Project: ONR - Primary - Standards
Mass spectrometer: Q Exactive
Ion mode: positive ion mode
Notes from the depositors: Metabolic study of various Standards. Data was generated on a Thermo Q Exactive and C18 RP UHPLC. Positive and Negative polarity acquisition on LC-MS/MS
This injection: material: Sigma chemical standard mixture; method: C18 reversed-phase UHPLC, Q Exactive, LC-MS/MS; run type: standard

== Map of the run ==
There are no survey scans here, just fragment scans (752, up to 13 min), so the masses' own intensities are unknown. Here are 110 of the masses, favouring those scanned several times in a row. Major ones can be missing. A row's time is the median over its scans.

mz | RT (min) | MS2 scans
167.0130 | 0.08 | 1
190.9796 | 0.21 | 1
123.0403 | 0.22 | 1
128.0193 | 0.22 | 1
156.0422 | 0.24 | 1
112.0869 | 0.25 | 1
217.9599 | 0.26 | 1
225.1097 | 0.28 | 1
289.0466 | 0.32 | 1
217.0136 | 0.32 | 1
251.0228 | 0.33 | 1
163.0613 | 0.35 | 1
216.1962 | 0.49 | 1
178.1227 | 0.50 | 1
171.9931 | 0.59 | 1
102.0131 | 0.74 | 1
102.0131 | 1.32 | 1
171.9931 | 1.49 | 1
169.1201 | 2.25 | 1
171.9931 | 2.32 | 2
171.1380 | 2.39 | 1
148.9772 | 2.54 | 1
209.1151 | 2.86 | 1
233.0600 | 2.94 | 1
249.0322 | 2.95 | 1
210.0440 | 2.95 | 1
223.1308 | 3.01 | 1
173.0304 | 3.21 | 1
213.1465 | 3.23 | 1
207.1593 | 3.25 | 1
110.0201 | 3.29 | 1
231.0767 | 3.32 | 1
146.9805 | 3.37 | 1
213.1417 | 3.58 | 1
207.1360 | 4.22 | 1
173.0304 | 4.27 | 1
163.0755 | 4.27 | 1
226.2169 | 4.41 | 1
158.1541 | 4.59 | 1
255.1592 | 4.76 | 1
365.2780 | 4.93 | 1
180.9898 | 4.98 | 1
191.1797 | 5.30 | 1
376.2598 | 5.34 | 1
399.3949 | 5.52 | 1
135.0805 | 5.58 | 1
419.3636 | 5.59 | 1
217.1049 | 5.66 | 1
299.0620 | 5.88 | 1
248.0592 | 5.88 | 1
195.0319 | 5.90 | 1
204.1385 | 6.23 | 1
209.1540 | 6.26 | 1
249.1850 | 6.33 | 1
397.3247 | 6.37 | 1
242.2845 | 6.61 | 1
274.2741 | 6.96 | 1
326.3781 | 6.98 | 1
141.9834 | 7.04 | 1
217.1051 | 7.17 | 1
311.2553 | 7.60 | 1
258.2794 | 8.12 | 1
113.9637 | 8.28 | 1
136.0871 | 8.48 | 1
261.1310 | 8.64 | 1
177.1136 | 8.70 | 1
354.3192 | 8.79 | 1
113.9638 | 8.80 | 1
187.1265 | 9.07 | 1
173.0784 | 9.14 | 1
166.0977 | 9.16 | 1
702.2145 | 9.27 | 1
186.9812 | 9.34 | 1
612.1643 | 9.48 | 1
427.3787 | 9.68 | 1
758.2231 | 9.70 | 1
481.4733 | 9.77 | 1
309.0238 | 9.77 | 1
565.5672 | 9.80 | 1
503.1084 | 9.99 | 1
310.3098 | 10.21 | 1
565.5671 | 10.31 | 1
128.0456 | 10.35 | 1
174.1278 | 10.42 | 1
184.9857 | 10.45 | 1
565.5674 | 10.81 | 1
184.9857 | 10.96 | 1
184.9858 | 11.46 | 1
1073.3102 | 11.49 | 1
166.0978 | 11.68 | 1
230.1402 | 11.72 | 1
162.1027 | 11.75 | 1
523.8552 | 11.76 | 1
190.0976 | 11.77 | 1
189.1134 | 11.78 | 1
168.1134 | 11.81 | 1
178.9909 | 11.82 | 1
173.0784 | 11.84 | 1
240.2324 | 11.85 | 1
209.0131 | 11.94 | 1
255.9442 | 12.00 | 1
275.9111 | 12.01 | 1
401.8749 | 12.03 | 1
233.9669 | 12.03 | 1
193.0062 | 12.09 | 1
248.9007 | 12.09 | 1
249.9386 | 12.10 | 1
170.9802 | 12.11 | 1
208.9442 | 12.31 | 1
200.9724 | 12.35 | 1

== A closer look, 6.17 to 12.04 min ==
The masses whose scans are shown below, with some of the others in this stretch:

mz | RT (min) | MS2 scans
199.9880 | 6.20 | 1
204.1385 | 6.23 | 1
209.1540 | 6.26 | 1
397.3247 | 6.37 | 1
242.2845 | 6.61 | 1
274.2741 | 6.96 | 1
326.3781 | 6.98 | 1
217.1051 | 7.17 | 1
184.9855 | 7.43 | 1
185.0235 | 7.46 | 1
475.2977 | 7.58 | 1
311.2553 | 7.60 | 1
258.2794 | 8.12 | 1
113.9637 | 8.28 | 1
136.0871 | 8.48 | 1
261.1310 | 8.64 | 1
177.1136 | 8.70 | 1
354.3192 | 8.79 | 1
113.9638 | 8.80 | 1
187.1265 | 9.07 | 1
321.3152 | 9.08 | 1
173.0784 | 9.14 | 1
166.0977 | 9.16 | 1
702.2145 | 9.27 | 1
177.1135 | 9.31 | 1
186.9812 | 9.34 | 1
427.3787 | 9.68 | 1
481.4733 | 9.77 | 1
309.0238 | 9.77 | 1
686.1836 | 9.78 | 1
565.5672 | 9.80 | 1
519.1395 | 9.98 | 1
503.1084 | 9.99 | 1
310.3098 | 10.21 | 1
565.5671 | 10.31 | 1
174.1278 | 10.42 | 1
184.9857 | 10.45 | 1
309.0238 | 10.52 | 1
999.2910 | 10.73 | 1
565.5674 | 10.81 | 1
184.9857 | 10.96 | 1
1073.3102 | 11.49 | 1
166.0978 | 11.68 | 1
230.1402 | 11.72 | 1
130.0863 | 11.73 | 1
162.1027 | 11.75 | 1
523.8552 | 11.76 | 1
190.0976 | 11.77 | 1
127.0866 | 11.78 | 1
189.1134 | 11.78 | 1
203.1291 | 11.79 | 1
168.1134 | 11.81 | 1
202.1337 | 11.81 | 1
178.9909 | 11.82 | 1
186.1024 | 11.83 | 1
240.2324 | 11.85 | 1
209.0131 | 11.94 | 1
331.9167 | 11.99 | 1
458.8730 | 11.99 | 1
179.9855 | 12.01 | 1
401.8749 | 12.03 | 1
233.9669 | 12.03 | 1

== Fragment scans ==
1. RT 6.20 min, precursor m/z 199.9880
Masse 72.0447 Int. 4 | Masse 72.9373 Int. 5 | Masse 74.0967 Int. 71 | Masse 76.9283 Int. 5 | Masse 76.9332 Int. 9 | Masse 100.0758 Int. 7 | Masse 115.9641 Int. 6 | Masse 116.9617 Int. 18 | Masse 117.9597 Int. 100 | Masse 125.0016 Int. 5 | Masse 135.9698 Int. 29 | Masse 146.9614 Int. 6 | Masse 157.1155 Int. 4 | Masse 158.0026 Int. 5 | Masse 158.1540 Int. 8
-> Likely inorganic or metal-containing ion.

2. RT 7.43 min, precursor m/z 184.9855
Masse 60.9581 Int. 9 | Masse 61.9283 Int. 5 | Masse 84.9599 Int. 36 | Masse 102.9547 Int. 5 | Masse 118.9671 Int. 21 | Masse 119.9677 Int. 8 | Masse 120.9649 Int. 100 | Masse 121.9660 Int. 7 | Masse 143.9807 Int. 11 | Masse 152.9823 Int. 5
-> Likely inorganic or metal-containing ion.

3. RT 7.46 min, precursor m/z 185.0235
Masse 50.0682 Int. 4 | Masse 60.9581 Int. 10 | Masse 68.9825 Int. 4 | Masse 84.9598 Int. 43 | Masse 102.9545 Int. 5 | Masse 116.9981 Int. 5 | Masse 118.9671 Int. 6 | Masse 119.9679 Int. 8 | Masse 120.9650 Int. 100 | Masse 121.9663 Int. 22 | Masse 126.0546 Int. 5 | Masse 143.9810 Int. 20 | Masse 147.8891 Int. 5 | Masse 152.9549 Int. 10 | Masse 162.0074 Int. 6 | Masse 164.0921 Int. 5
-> Likely inorganic or metal-containing ion.

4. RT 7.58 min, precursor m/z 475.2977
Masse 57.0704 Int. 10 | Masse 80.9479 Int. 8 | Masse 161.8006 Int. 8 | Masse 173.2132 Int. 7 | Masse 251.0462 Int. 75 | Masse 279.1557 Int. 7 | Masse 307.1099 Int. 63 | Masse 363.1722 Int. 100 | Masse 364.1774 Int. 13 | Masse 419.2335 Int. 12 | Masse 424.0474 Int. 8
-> [M+H]+ of C28H43O4P; best candidate, uncertain: bis(2,4-ditert-butylphenyl) hydrogen phosphate, CC(C)(C)c1ccc(OP(=O)(O)Oc2ccc(C(C)(C)C)cc2C(C)(C)C)c(C(C)(C)C)c1. Class: Organic phosphoric acids and derivatives.
Structure candidates for C28H43O4P [M+H]+, most likely first:
  bis(2,4-ditert-butylphenyl) hydrogen phosphate, CC(C)(C)c1ccc(OP(=O)(O)Oc2ccc(C(C)(C)C)cc2C(C)(C)C)c(C(C)(C)C)c1, p=0.58
  other, p=0.42

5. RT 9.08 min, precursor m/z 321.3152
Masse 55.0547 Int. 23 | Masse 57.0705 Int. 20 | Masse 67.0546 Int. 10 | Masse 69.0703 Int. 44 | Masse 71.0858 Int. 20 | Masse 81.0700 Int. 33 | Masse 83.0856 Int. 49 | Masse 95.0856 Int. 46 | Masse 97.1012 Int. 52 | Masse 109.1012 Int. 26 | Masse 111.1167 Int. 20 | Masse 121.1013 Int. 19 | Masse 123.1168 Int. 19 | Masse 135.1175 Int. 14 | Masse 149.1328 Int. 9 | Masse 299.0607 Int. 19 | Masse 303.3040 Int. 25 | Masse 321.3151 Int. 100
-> Ion C22H41O+, likely [M+H-H2O]+ of C22H42O2; structure open. Class: Fatty Acyls.

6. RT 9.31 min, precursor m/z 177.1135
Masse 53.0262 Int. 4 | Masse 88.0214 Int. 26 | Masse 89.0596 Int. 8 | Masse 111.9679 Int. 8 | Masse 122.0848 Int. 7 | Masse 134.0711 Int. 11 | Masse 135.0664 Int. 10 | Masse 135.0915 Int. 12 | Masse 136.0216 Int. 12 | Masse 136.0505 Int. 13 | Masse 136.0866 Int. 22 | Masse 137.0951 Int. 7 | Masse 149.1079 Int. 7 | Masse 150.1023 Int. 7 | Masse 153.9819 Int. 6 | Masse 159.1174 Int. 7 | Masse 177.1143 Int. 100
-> The ion is C9H13N4+.

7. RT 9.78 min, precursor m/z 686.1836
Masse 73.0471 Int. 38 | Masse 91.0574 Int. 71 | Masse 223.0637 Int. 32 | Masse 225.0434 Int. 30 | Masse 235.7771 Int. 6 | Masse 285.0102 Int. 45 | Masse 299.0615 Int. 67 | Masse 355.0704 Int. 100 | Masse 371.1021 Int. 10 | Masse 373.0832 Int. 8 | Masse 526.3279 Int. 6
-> Likely siloxane background ion.

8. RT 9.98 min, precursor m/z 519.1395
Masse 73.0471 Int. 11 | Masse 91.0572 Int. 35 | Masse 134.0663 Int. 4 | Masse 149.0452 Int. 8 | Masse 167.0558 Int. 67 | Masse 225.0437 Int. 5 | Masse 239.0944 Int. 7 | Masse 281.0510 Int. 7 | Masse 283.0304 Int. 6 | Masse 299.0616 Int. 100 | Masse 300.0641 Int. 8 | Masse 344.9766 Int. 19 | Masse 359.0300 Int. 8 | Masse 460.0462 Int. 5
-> Likely siloxane background ion.

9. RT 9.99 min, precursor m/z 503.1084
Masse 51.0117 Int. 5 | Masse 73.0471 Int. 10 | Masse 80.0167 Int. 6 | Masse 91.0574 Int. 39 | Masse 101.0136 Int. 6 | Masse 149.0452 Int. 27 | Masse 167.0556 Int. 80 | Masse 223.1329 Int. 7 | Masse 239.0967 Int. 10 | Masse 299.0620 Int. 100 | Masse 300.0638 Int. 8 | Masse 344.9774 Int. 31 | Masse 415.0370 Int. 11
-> Likely siloxane background ion.

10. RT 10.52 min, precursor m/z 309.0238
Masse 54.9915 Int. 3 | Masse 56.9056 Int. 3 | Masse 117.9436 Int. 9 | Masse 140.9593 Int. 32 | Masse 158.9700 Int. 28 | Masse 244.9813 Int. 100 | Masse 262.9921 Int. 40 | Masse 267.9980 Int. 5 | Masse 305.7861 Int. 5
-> Likely inorganic or metal-containing ion.

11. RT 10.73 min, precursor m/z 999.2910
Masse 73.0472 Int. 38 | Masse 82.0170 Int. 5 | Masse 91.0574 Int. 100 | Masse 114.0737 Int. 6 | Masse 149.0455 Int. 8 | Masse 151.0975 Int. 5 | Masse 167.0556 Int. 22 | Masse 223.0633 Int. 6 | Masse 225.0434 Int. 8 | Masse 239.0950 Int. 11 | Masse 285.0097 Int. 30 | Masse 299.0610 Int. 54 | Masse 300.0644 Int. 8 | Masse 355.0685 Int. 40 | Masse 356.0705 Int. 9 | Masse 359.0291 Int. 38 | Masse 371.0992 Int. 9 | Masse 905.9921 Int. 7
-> Likely siloxane background ion.

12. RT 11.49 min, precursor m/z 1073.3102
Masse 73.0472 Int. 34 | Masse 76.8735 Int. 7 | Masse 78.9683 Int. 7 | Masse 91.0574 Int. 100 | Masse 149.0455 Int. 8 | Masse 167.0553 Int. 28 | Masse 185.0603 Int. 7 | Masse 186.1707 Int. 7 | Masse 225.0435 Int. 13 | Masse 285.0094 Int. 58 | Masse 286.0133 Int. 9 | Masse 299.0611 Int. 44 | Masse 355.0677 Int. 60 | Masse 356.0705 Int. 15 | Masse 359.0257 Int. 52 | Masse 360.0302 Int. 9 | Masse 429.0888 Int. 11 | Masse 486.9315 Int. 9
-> Likely siloxane background ion.

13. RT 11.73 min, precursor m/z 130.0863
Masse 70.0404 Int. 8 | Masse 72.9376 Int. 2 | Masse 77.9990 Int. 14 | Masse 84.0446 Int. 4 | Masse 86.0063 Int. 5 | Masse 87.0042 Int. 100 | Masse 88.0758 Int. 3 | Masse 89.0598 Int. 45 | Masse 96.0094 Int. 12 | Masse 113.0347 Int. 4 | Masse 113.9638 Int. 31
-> The ion is C6H12NO2+. Some main peaks are unassigned, so the spectrum may be mixed.

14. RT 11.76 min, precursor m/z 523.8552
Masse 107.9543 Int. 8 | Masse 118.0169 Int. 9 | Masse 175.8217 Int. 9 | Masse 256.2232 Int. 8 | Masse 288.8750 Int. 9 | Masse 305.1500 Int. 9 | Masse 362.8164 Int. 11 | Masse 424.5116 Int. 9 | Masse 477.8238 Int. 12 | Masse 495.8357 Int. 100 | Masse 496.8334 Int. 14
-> Likely inorganic or metal-containing ion.

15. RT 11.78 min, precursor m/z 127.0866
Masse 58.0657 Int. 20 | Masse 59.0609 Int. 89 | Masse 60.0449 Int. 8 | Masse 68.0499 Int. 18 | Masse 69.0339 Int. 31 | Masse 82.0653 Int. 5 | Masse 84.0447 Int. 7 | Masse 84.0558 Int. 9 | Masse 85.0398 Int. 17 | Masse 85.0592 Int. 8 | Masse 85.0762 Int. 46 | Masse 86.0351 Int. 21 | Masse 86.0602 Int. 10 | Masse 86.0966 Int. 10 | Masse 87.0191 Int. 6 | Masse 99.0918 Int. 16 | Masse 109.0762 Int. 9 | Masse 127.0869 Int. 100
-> Ion C6H11N2O+, likely [M+H]+ of C6H10N2O; structure open.
Structure candidates for C6H10N2O [M+H]+, most likely first:
  CC=CC(=O)NC(C)=N (in silico), p=0.08
  2,6-dimethyl-4,5-dihydropyrimidin-4-ol, CC1=NC(C)=NC(O)C1, p=0.06
  2-methyl-1,4,5,6-tetrahydro-1,3-diazepin-7-one, CC1=NCCCC(=O)N1, p=0.05
  N-(methyliminomethyl)but-2-enamide, CC=CC(=O)NC=NC, p=0.05
  other, p=0.76

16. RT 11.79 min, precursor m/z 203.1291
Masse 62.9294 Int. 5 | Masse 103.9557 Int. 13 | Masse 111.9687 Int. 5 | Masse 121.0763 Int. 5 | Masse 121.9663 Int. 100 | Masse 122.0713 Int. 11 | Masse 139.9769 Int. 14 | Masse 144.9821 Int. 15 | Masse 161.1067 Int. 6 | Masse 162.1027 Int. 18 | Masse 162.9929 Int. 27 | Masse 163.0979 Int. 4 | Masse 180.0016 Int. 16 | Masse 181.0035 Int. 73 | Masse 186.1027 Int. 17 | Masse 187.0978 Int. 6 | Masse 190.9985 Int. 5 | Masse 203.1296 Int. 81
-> The ion is C11H15N4+. This ion alone may not settle the call. Some main peaks are unassigned, so the spectrum may be mixed.

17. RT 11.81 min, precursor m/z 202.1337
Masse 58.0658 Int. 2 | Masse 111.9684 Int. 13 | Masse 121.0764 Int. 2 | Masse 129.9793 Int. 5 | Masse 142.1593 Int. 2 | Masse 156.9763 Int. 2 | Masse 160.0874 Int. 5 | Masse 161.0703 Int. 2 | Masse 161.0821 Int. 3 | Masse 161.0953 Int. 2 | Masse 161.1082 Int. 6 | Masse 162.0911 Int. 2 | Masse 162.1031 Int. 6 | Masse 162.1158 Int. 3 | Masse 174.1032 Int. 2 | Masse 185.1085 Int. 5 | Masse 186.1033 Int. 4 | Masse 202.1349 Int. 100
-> Tentative composition C12H16N3+.

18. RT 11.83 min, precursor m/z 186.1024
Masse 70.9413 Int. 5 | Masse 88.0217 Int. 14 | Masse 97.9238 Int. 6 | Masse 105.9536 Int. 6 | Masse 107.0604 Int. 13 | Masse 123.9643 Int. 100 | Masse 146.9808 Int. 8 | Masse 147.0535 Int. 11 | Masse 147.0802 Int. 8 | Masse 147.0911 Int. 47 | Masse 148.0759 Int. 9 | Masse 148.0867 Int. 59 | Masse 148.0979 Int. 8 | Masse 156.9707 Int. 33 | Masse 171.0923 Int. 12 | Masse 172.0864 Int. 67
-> Tentative composition C11H12N3+. May be an in-source fragment.

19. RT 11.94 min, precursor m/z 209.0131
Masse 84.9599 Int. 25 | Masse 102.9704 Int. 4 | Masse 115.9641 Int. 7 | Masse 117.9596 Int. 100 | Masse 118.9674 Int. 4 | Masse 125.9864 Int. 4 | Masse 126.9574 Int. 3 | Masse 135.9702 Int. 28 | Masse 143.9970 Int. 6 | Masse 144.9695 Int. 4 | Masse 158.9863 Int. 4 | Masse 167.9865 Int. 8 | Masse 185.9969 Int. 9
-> Likely inorganic or metal-containing ion.

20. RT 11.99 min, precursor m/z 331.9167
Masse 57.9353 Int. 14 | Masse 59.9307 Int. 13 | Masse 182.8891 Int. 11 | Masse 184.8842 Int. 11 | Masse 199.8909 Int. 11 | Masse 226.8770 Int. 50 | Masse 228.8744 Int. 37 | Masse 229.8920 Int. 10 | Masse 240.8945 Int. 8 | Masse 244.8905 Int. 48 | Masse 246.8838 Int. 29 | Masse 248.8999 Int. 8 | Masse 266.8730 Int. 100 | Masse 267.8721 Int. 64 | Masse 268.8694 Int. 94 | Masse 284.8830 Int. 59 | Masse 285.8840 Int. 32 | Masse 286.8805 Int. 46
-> Likely inorganic or metal-containing ion.

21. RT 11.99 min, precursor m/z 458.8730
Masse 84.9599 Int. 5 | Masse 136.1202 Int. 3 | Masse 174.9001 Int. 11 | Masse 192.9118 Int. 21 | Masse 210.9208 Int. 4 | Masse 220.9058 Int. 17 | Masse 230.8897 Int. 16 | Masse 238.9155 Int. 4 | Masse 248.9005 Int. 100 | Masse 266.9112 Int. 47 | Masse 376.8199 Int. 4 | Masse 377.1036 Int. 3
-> Likely inorganic or metal-containing ion.

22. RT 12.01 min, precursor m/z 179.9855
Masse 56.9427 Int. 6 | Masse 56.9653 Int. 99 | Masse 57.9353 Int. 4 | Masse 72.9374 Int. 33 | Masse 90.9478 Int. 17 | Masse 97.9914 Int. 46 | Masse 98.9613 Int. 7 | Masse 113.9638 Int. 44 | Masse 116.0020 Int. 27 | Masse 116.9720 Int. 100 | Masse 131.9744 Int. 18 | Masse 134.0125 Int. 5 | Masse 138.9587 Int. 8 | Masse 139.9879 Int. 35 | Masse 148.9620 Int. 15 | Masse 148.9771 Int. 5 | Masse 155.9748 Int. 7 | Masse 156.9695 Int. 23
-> Likely inorganic or metal-containing ion.

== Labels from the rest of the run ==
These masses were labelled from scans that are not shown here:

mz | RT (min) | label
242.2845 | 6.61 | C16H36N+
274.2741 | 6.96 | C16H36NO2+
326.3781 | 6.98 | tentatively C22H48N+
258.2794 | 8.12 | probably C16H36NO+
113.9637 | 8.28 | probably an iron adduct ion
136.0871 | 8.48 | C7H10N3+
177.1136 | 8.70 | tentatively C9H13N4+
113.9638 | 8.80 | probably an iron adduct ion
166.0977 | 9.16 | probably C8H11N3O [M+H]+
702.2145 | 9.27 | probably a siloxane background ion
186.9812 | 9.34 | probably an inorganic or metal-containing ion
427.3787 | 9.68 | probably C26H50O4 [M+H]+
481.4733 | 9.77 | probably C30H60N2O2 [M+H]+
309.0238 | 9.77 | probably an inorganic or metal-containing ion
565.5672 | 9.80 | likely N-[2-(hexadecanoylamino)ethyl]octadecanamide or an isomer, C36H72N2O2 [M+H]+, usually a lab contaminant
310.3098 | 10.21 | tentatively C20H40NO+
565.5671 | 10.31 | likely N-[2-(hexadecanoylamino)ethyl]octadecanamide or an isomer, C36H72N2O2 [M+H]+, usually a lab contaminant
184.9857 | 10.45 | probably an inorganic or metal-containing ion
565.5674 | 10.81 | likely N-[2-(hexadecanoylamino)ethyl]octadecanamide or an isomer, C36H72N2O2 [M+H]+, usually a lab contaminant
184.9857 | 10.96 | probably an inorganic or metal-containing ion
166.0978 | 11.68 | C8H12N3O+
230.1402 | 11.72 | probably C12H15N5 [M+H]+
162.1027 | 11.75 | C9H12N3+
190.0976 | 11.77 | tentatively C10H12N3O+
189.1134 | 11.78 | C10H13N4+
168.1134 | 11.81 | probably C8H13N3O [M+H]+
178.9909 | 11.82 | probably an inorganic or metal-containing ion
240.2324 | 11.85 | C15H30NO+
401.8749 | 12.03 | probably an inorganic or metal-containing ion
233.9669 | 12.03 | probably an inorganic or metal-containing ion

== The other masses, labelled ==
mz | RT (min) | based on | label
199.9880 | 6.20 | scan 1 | probably an inorganic or metal-containing ion
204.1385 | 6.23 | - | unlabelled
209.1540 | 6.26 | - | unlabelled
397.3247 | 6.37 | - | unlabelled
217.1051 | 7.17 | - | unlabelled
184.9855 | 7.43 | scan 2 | probably an inorganic or metal-containing ion
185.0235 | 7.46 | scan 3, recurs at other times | probably an inorganic or metal-containing ion (perhaps background, or a peak's tail)
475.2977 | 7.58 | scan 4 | tentatively bis(2,4-ditert-butylphenyl) hydrogen phosphate, C28H43O4P [M+H]+, usually a lab contaminant
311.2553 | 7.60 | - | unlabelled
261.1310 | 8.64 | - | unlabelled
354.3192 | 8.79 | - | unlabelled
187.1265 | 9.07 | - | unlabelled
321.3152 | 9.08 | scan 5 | probably C22H42O2 [M+H-H2O]+
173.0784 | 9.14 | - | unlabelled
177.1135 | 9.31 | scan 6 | probably C9H13N4+
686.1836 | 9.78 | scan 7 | probably a siloxane background ion
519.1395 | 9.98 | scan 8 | probably a siloxane background ion
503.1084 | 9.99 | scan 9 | probably a siloxane background ion
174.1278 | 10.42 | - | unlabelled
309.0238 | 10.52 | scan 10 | probably an inorganic or metal-containing ion
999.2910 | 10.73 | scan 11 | probably a siloxane background ion
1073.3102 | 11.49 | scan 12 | probably a siloxane background ion
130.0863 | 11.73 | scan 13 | probably C6H12NO2+ (the spectrum may be mixed)
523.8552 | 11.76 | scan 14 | probably an inorganic or metal-containing ion
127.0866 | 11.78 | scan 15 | probably C6H10N2O [M+H]+
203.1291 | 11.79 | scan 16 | probably C11H15N4+ (the spectrum may be mixed)
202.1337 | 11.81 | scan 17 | tentatively C12H16N3+
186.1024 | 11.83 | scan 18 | tentatively C11H12N3+
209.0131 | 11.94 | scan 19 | probably an inorganic or metal-containing ion
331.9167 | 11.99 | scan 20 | probably an inorganic or metal-containing ion
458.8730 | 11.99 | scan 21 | probably an inorganic or metal-containing ion
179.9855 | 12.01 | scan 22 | probably an inorganic or metal-containing ion